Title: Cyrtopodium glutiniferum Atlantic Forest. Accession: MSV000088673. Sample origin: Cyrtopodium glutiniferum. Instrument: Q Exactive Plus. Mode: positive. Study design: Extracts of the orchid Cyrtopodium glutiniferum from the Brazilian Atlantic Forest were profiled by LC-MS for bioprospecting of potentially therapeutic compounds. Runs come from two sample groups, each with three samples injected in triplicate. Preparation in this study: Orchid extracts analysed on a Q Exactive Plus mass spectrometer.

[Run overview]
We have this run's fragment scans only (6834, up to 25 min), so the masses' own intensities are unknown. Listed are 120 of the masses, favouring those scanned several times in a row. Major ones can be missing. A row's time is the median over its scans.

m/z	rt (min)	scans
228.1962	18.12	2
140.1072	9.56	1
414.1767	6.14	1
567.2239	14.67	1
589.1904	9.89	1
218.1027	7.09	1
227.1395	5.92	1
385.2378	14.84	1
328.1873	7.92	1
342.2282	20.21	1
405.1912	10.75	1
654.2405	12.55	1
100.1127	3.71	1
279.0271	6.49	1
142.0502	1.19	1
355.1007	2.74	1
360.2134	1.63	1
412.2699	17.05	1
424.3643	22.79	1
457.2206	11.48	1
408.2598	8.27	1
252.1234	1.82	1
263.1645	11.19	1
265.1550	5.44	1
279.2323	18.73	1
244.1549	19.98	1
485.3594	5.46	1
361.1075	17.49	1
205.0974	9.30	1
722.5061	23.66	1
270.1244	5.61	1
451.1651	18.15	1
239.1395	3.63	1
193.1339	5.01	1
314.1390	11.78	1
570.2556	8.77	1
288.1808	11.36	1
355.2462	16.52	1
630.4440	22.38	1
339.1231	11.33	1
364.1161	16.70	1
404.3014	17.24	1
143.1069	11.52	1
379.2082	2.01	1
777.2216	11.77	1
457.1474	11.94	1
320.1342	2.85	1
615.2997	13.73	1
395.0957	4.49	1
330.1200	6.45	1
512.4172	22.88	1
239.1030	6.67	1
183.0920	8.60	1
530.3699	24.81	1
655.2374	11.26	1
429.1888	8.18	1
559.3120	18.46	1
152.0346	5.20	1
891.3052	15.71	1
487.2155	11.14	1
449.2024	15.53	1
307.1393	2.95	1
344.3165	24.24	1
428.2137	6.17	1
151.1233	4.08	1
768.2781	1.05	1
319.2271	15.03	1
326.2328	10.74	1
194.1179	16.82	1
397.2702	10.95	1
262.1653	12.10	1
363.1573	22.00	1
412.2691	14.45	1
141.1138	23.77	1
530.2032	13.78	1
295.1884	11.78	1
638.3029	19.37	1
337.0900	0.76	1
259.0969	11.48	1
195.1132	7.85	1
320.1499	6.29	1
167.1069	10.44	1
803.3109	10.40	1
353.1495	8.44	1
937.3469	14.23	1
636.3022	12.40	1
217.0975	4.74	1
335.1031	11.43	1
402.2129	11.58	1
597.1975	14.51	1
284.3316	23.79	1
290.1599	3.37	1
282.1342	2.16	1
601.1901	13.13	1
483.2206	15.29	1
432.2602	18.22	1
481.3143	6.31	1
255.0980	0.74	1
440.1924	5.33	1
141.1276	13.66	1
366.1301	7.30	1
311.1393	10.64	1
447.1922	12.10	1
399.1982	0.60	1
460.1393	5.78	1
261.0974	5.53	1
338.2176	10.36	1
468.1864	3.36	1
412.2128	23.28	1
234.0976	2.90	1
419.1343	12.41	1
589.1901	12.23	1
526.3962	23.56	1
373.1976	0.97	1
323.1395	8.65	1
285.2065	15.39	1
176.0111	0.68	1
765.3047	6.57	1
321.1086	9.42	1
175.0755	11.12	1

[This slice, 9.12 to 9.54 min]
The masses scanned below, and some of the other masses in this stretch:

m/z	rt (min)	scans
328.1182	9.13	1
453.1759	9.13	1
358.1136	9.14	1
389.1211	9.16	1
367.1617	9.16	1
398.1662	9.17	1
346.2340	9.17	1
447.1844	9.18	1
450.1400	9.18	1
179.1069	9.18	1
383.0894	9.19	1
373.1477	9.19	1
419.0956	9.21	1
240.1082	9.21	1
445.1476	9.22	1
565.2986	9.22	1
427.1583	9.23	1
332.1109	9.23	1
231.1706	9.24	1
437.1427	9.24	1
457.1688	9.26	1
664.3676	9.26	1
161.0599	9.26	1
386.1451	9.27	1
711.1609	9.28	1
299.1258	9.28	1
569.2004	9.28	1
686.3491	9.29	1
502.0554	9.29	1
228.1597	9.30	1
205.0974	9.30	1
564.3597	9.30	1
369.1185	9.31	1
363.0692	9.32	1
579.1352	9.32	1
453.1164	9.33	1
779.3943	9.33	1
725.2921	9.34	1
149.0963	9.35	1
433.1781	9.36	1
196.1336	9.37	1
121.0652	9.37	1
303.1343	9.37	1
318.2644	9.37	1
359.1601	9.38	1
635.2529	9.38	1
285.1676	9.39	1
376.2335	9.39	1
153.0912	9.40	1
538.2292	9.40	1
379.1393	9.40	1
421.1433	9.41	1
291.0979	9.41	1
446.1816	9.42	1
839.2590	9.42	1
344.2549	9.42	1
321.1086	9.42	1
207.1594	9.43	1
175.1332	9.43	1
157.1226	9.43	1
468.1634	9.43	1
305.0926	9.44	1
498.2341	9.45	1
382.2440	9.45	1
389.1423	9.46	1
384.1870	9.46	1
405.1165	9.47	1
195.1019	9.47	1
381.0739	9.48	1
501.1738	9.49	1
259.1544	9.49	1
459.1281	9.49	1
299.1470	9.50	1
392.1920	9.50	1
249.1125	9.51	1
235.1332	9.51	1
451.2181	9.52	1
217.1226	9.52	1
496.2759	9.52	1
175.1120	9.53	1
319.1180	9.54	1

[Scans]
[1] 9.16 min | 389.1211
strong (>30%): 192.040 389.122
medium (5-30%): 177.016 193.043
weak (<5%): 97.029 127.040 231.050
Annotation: Ion C18H22NaO8+, likely [M+Na]+ of C18H22O8; structure open.
Annotated peaks:
- 97.029 C5H5O2+
- 127.040 C6H7O3+
- 177.016 C7H6NaO4+
- 192.040 C8H9NaO4+•
- 231.050 C9H11O7+
- 389.122 precursor
Chance of each structure for C18H22O8 [M+Na]+:
- COc1cc(C(O)C(CO)Oc2c(OC)cc(O)cc2OC)ccc1O (0.12)
- COc1cc(C(O)COc2c(OC)cc(O)cc2OC)cc(OC)c1O (in silico) (0.03)
- other (0.85)

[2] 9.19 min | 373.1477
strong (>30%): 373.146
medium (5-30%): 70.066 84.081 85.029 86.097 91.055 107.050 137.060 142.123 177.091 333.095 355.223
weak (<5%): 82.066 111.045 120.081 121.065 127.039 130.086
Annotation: By mass alone: 142.123 C8H16NO+, 121.065 C8H9O+, 120.081 C8H10N+, 111.045 C6H7O2+, 107.050 C7H7O+, 91.055 C7H7+, 86.097 C5H12N+, 85.029 C4H5O2+, 84.081 C5H10N+, 82.066 C5H8N+, 70.066 C4H8N+. No formula scored well. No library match.

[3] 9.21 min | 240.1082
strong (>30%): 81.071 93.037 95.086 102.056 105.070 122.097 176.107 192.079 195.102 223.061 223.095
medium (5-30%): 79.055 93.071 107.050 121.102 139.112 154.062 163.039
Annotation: By mass alone: 102.056 C4H8NO2+. No formula scored well. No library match.

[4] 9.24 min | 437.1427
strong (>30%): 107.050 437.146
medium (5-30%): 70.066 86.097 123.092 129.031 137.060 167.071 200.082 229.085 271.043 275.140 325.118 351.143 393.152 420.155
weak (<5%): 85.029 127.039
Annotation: By mass alone: 167.071 C9H11O3+, 127.039 C6H7O3+, 123.092 C7H11N2+, 107.050 C7H7O+, 86.097 C5H12N+, 70.066 C4H8N+. Tentative formulas, best first: C17H21N6O8+ 0.10. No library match.

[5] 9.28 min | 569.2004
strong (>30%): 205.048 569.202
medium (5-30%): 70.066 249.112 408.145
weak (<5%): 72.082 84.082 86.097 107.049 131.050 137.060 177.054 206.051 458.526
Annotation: By mass alone: 107.049 C7H7O+, 86.097 C5H12N+, 70.066 C4H8N+. No formula scored well. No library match.

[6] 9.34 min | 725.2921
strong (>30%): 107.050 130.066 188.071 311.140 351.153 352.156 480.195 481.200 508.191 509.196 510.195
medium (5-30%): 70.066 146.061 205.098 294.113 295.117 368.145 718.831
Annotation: By mass alone: 130.066 C9H8N+, 107.050 C7H7O+, 70.066 C4H8N+. No formula scored well. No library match.

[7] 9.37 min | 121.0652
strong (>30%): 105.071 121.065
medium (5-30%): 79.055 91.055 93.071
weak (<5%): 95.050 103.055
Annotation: Ion formula C8H9O+; adduct and structure open.

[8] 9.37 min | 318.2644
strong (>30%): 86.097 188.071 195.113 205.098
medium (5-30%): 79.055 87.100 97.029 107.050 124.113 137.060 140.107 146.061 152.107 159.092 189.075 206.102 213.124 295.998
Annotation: By mass alone: 159.092 C10H11N2+, 107.050 C7H7O+, 97.029 C5H5O2+, 86.097 C5H12N+, 79.055 C6H7+. No formula scored well. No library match.

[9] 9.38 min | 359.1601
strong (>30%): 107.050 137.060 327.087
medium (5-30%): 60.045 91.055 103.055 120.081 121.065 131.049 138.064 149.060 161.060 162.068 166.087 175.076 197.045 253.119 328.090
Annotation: By mass alone: 131.049 C9H7O+, 121.065 C8H9O+, 120.081 C8H10N+, 107.050 C7H7O+, 103.055 C8H7+, 91.055 C7H7+, 60.045 C2H6NO+. No formula scored well. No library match.

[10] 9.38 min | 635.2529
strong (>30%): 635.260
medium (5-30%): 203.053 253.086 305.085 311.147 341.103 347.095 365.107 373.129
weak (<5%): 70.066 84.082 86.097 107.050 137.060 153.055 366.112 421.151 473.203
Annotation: Neutral losses: C12H20O10 to 311.147. By mass alone: 153.055 C8H9O3+, 107.050 C7H7O+, 86.097 C5H12N+, 84.082 C5H10N+, 70.066 C4H8N+. No formula scored well. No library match.

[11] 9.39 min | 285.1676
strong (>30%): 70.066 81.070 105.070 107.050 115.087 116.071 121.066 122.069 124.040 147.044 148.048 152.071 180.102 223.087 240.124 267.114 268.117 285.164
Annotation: By mass alone: 115.087 C5H11N2O+, 105.070 C8H9+, 81.070 C6H9+. No formula scored well. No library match.

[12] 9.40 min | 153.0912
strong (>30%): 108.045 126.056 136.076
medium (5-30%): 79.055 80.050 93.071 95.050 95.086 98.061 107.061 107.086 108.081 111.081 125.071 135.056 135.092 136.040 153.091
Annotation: Ion C9H13O2+, likely [M+H]+ of C9H12O2; structure open. Much of the strong signal is not assigned to this ion.

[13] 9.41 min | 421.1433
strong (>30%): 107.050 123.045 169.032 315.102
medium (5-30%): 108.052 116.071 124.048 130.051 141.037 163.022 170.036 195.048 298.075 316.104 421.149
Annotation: Ion C20H25N2O6S+, likely [M+H]+ of C20H24N2O6S; structure open.
Annotated peaks:
- 107.050 C7H7O+
- 116.071 C5H10NO2+
- 123.045 C7H7O2+
- 130.051 C5H8NO3+
- 141.037 C7H9OS+
- 163.022 C9H7OS+
- 169.032 C8H9O2S+
- 195.048 C10H11O2S+
- 298.075 C13H16NO5S+
- 315.102 C13H19N2O5S+
- 421.149 precursor

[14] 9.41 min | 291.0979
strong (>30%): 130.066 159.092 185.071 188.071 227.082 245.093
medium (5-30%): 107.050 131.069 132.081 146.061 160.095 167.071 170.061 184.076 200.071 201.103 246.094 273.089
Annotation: [M+H]+ of C14H14N2O5; best candidate, uncertain: Malonyltryptophan, O=C(O)CC(=O)NC(Cc1c[nH]c2ccccc12)C(=O)O.
Annotated peaks:
- 107.050 C7H7O+
- 130.066 C9H8N+
- 132.081 C9H10N+
- 146.061 C9H8NO+
- 159.092 C10H11N2+
- 167.071 C9H11O3+
- 170.061 C11H8NO+
- 184.076 C12H10NO+
- 185.071 C11H9N2O+
- 188.071 C11H10NO2+
- 200.071 C12H10NO2+
- 201.103 C12H13N2O+
- 227.082 C13H11N2O2+
- 245.093 C13H13N2O3+
- 273.089 C14H13N2O4+
Chance of each structure for C14H14N2O5 [M+H]+:
- Malonyltryptophan, O=C(O)CC(=O)NC(Cc1c[nH]c2ccccc12)C(=O)O (0.56)
- other (0.44)

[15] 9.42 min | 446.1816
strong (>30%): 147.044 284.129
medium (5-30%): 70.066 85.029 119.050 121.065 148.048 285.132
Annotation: [M+H]+ of C23H27NO8; a weak lead is O=C(C=Cc1ccc(OC2OC(CO)C(O)C(O)C2O)cc1)NCCc1ccc(O)cc1 or something close to it.
Annotated peaks:
- 70.066 C4H8N+
- 85.029 C4H5O2+
- 119.050 C8H7O+
- 121.065 C8H9O+
- 147.044 C9H7O2+
- 284.129 C17H18NO3+

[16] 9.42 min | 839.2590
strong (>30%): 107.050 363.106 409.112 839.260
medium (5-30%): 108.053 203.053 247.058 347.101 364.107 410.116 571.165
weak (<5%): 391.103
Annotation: Tentative composition C36H48NaO21+.
Annotated peaks:
- 107.050 C7H7O+
- 247.058 C11H12NaO5+
- 363.106 C16H20NaO8+
- 391.103 C19H19O9+
- 409.112 C17H22NaO10+
- 571.165 C23H32NaO15+
- 839.260 precursor

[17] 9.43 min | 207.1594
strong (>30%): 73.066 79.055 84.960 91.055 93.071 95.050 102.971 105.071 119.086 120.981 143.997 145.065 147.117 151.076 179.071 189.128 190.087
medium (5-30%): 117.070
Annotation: Tentative composition C10H23O4+.

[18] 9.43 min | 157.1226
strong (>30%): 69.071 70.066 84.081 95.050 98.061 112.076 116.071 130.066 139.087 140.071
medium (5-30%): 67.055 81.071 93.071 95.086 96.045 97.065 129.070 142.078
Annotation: By mass alone: 112.076 C6H10NO+, 98.061 C5H8NO+, 97.065 C6H9O+, 95.086 C7H11+, 84.081 C5H10N+, 81.071 C6H9+, 69.071 C5H9+. No formula scored well. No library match.

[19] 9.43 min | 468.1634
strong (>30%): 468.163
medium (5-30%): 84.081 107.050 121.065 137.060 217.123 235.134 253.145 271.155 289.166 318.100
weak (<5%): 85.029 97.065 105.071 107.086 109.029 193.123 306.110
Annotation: Comes out with scan 15, and together they fit one molecule, C23H27NO8, as [M+H]+ there and [M+Na]+ here. The ion is then C23H27NNaO8+.
Annotated peaks:
- 84.081 C5H10N+
- 85.029 C4H5O2+
- 97.065 C6H9O+
- 105.071 C8H9+
- 107.050 C7H7O+
- 107.086 C8H11+
- 109.029 C6H5O2+
- 121.065 C8H9O+
- 137.060 C8H9O2+
- 193.123 C12H17O2+
- 217.123 C14H17O2+
- 235.134 C14H19O3+
- 253.145 C14H21O4+
- 271.155 C14H23O5+
- 318.100 C16H16NO6+
- 468.163 precursor

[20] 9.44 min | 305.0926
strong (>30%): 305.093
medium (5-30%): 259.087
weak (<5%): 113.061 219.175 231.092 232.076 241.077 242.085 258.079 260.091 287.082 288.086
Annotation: Ion C18H13N2O3+, likely [M+H]+ of C18H12N2O3; structure open.
Annotated peaks:
- 231.092 C16H11N2+
- 232.076 C16H10NO+
- 241.077 C17H9N2+
- 258.079 C17H10N2O+•
- 259.087 C17H11N2O+
- 305.093 precursor
Chance of each structure for C18H12N2O3 [M+H]+:
- O=C(O)c1cc2c([nH]c3ccccc32)c(-c2ccc(O)cc2)n1 (0.17)
- 2-(1-oxo-9H-pyrido[3,4-b]indol-2-yl)benzoic acid, O=C(O)c1ccccc1-n1ccc2c([nH]c3ccccc32)c1=O (0.04)
- other (0.79)

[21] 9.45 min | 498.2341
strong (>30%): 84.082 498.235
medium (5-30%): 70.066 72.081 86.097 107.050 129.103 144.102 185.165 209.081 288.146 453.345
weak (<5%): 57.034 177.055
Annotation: By mass alone: 144.102 C7H14NO2+, 129.103 C6H13N2O+, 107.050 C7H7O+, 86.097 C5H12N+, 84.082 C5H10N+, 72.081 C4H10N+, 70.066 C4H8N+. No formula scored well. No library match.

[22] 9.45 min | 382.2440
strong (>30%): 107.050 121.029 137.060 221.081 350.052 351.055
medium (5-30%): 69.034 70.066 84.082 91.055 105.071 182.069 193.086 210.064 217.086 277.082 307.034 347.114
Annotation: By mass alone: 107.050 C7H7O+, 105.071 C8H9+, 91.055 C7H7+, 84.082 C5H10N+, 70.066 C4H8N+, 69.034 C4H5O+. No formula scored well. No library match.

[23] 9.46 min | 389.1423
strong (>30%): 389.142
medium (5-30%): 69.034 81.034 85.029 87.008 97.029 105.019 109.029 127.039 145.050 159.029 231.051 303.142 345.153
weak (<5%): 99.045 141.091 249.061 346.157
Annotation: Tentative composition C15H26NaO10+.
Annotated peaks:
- 69.034 C4H5O+
- 81.034 C5H5O+
- 85.029 C4H5O2+
- 87.008 C3H3O3+
- 97.029 C5H5O2+
- 99.045 C5H7O2+
- 105.019 C3H5O4+
- 109.029 C6H5O2+
- 127.039 C6H7O3+
- 145.050 C6H9O4+
- 159.029 C6H7O5+
- 231.051 C9H11O7+
- 249.061 C9H13O8+
- 303.142 C12H24NaO7+
- 345.153 C14H26NaO8+
- 389.142 precursor

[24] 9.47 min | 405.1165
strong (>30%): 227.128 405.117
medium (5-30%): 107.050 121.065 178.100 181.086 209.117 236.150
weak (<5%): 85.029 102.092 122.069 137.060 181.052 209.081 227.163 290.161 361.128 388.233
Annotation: Ion C15H26KO10+, likely [M+K]+ of C15H26O10; structure open. This ion alone may not settle the call.
Annotated peaks:
- 85.029 C4H5O2+
- 107.050 C7H7O+
- 121.065 C8H9O+
- 137.060 C8H9O2+
- 178.100 C11H14O2+•
- 181.086 C10H13O3+
- 209.081 C11H13O4+
- 209.117 C12H17O3+
- 227.128 C12H19O4+
- 361.128 C14H26KO8+
- 405.117 precursor

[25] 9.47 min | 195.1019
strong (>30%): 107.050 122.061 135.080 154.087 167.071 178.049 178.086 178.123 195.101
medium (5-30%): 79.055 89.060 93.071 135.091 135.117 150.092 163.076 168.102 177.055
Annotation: Ion formula C11H15O3+; adduct and structure open.
Annotated peaks:
- 79.055 C6H7+
- 93.071 C7H9+
- 107.050 C7H7O+
- 135.080 C9H11O+
- 163.076 C10H11O2+
- 167.071 C9H11O3+
- 195.101 precursor

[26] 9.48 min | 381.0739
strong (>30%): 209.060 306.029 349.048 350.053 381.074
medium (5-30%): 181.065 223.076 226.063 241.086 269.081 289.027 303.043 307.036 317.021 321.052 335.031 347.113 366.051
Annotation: Neutral losses: CH4O to 349.048. No formula scored well. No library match.

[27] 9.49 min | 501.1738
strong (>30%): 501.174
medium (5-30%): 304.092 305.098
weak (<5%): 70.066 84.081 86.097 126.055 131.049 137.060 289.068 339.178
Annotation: By mass alone: 126.055 C6H8NO2+, 86.097 C5H12N+, 84.081 C5H10N+, 70.066 C4H8N+. No formula scored well. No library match.

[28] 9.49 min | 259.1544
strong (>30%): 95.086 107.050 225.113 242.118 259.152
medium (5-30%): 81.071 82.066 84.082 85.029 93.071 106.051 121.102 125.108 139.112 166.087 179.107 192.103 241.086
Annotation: By mass alone: 139.112 C9H15O+, 125.108 C7H13N2+, 121.102 C9H13+, 95.086 C7H11+, 93.071 C7H9+, 85.029 C4H5O2+, 84.082 C5H10N+, 82.066 C5H8N+, 81.071 C6H9+. No formula scored well. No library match.

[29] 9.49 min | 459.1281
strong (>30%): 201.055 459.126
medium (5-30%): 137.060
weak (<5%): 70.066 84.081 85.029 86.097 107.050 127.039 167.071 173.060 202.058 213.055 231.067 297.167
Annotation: By mass alone: 127.039 C6H7O3+, 107.050 C7H7O+, 86.097 C5H12N+, 85.029 C4H5O2+, 84.081 C5H10N+. No formula scored well. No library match.

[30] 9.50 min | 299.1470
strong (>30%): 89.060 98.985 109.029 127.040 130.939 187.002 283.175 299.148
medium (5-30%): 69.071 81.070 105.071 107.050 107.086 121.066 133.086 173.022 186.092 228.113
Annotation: Tentative composition C13H24NaO6+. The call may need more than this one scan.
Annotated peaks:
- 69.071 C5H9+
- 81.070 C6H9+
- 89.060 C4H9O2+
- 105.071 C8H9+
- 107.050 C7H7O+
- 107.086 C8H11+
- 109.029 C6H5O2+
- 121.066 C8H9O+
- 127.040 C6H7O3+
- 133.086 C6H13O3+
- 299.148 precursor

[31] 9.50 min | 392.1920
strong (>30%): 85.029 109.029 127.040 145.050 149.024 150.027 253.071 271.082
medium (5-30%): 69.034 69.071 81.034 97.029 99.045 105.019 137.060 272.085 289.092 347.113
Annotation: Ion C17H30NO9+, likely [M+NH4]+ of C17H26O9; structure open.
Annotated peaks:
- 69.034 C4H5O+
- 69.071 C5H9+
- 81.034 C5H5O+
- 85.029 C4H5O2+
- 97.029 C5H5O2+
- 99.045 C5H7O2+
- 105.019 C3H5O4+
- 109.029 C6H5O2+
- 127.040 C6H7O3+
- 137.060 C8H9O2+
- 145.050 C6H9O4+
- 149.024 C8H5O3+

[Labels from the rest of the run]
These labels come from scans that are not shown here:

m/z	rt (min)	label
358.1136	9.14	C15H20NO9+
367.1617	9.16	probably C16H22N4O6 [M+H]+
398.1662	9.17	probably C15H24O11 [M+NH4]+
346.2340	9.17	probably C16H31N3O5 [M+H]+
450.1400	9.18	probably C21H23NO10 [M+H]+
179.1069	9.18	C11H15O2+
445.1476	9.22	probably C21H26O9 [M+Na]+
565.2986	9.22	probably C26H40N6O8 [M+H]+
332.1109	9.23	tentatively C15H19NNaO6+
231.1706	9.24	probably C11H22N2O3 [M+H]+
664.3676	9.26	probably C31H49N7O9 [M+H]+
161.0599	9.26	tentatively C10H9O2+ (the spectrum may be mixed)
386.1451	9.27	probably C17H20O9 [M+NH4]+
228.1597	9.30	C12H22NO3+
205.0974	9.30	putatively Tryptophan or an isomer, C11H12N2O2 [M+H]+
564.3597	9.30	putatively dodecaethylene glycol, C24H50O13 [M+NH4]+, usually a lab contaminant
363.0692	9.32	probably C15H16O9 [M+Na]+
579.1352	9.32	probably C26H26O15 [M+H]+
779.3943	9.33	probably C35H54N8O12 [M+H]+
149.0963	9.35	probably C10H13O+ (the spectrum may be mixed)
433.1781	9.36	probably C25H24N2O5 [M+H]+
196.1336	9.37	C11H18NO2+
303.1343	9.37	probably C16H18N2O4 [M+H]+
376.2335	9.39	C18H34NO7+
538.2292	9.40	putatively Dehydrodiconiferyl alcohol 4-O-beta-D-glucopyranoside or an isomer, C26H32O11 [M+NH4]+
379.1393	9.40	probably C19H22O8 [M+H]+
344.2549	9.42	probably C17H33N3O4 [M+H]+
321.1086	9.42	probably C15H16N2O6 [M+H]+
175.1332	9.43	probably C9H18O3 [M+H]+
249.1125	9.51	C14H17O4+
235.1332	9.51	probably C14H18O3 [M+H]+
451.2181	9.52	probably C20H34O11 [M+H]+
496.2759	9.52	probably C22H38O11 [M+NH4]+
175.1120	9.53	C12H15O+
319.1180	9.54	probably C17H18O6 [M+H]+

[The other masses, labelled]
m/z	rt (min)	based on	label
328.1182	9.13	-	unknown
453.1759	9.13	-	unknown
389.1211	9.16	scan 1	probably C18H22O8 [M+Na]+
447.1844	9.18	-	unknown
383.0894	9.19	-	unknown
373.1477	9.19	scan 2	unknown
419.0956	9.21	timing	probably [M+K]+ of the molecule that gives 398.1662 (C15H24O11)
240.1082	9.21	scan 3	unknown
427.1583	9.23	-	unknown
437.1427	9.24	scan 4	unknown
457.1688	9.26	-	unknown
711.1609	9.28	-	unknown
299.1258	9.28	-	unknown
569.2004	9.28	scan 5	unknown
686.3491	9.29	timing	probably [M+Na]+ of the molecule that gives 664.3676 (C31H49N7O9)
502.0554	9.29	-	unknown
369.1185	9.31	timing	probably [M+H]+ of the molecule that gives 386.1451 (C17H20O9)
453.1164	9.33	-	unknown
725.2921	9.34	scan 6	unknown
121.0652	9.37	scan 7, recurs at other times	probably C8H9O+ (perhaps background, or a peak's tail)
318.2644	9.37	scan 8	unknown
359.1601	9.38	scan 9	unknown
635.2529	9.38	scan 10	unknown
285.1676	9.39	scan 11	unknown
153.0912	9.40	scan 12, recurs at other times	probably C9H12O2 [M+H]+ (the spectrum may be mixed) (perhaps background, or a peak's tail)
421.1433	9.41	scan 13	probably C20H24N2O6S [M+H]+
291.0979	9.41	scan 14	tentatively Malonyltryptophan, C14H14N2O5 [M+H]+
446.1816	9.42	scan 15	tentatively O=C(C=Cc1ccc(OC2OC(CO)C(O)C(O)C2O)cc1)NCCc1ccc(O)cc1 or an isomer, C23H27NO8 [M+H]+
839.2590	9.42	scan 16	tentatively C36H48NaO21+
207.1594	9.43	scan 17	tentatively C10H23O4+
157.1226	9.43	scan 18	unknown
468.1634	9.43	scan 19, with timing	probably [M+Na]+ of the molecule that gives 446.1816 (C23H27NO8)
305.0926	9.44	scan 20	probably C18H12N2O3 [M+H]+
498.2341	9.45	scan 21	unknown
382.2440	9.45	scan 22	unknown
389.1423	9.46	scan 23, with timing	probably [M+Na]+ of the molecule that gives 405.1165 (C15H26O10)
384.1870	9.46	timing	probably [M+NH4]+ of the molecule that gives 405.1165 (C15H26O10)
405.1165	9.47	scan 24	probably C15H26O10 [M+K]+
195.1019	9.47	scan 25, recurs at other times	C11H15O3+ (perhaps background, or a peak's tail)
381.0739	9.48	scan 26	unknown
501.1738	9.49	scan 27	unknown
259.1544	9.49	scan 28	unknown
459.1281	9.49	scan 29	unknown
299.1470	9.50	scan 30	tentatively C13H24NaO6+
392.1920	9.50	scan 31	probably C17H26O9 [M+NH4]+
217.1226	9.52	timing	probably [M+H-H2O]+ of the molecule that gives 235.1332 (C14H18O3)

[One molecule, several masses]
- At 9.17 min, 2 masses probably come from one molecule, C15H24O11: 398.1662 [M+NH4]+ and 419.0956 [M+K]+.
- At 9.26 min, 2 masses probably come from one molecule, C31H49N7O9: 664.3676 [M+H]+ and 686.3491 [M+Na]+.
- At 9.27 min, 2 masses probably come from one molecule, C17H20O9: 386.1451 [M+NH4]+ and 369.1185 [M+H]+.
- At 9.42 min, 2 masses probably come from one molecule, tentatively O=C(C=Cc1ccc(OC2OC(CO)C(O)C(O)C2O)cc1)NCCc1ccc(O)cc1 or an isomer (C23H27NO8): 446.1816 [M+H]+ and 468.1634 [M+Na]+.
- At 9.47 min, 3 masses probably come from one molecule, C15H26O10: 405.1165 [M+K]+, 389.1423 [M+Na]+ and 384.1870 [M+NH4]+.
- At 9.51 min, 2 masses probably come from one molecule, C14H18O3: 235.1332 [M+H]+ and 217.1226 [M+H-H2O]+.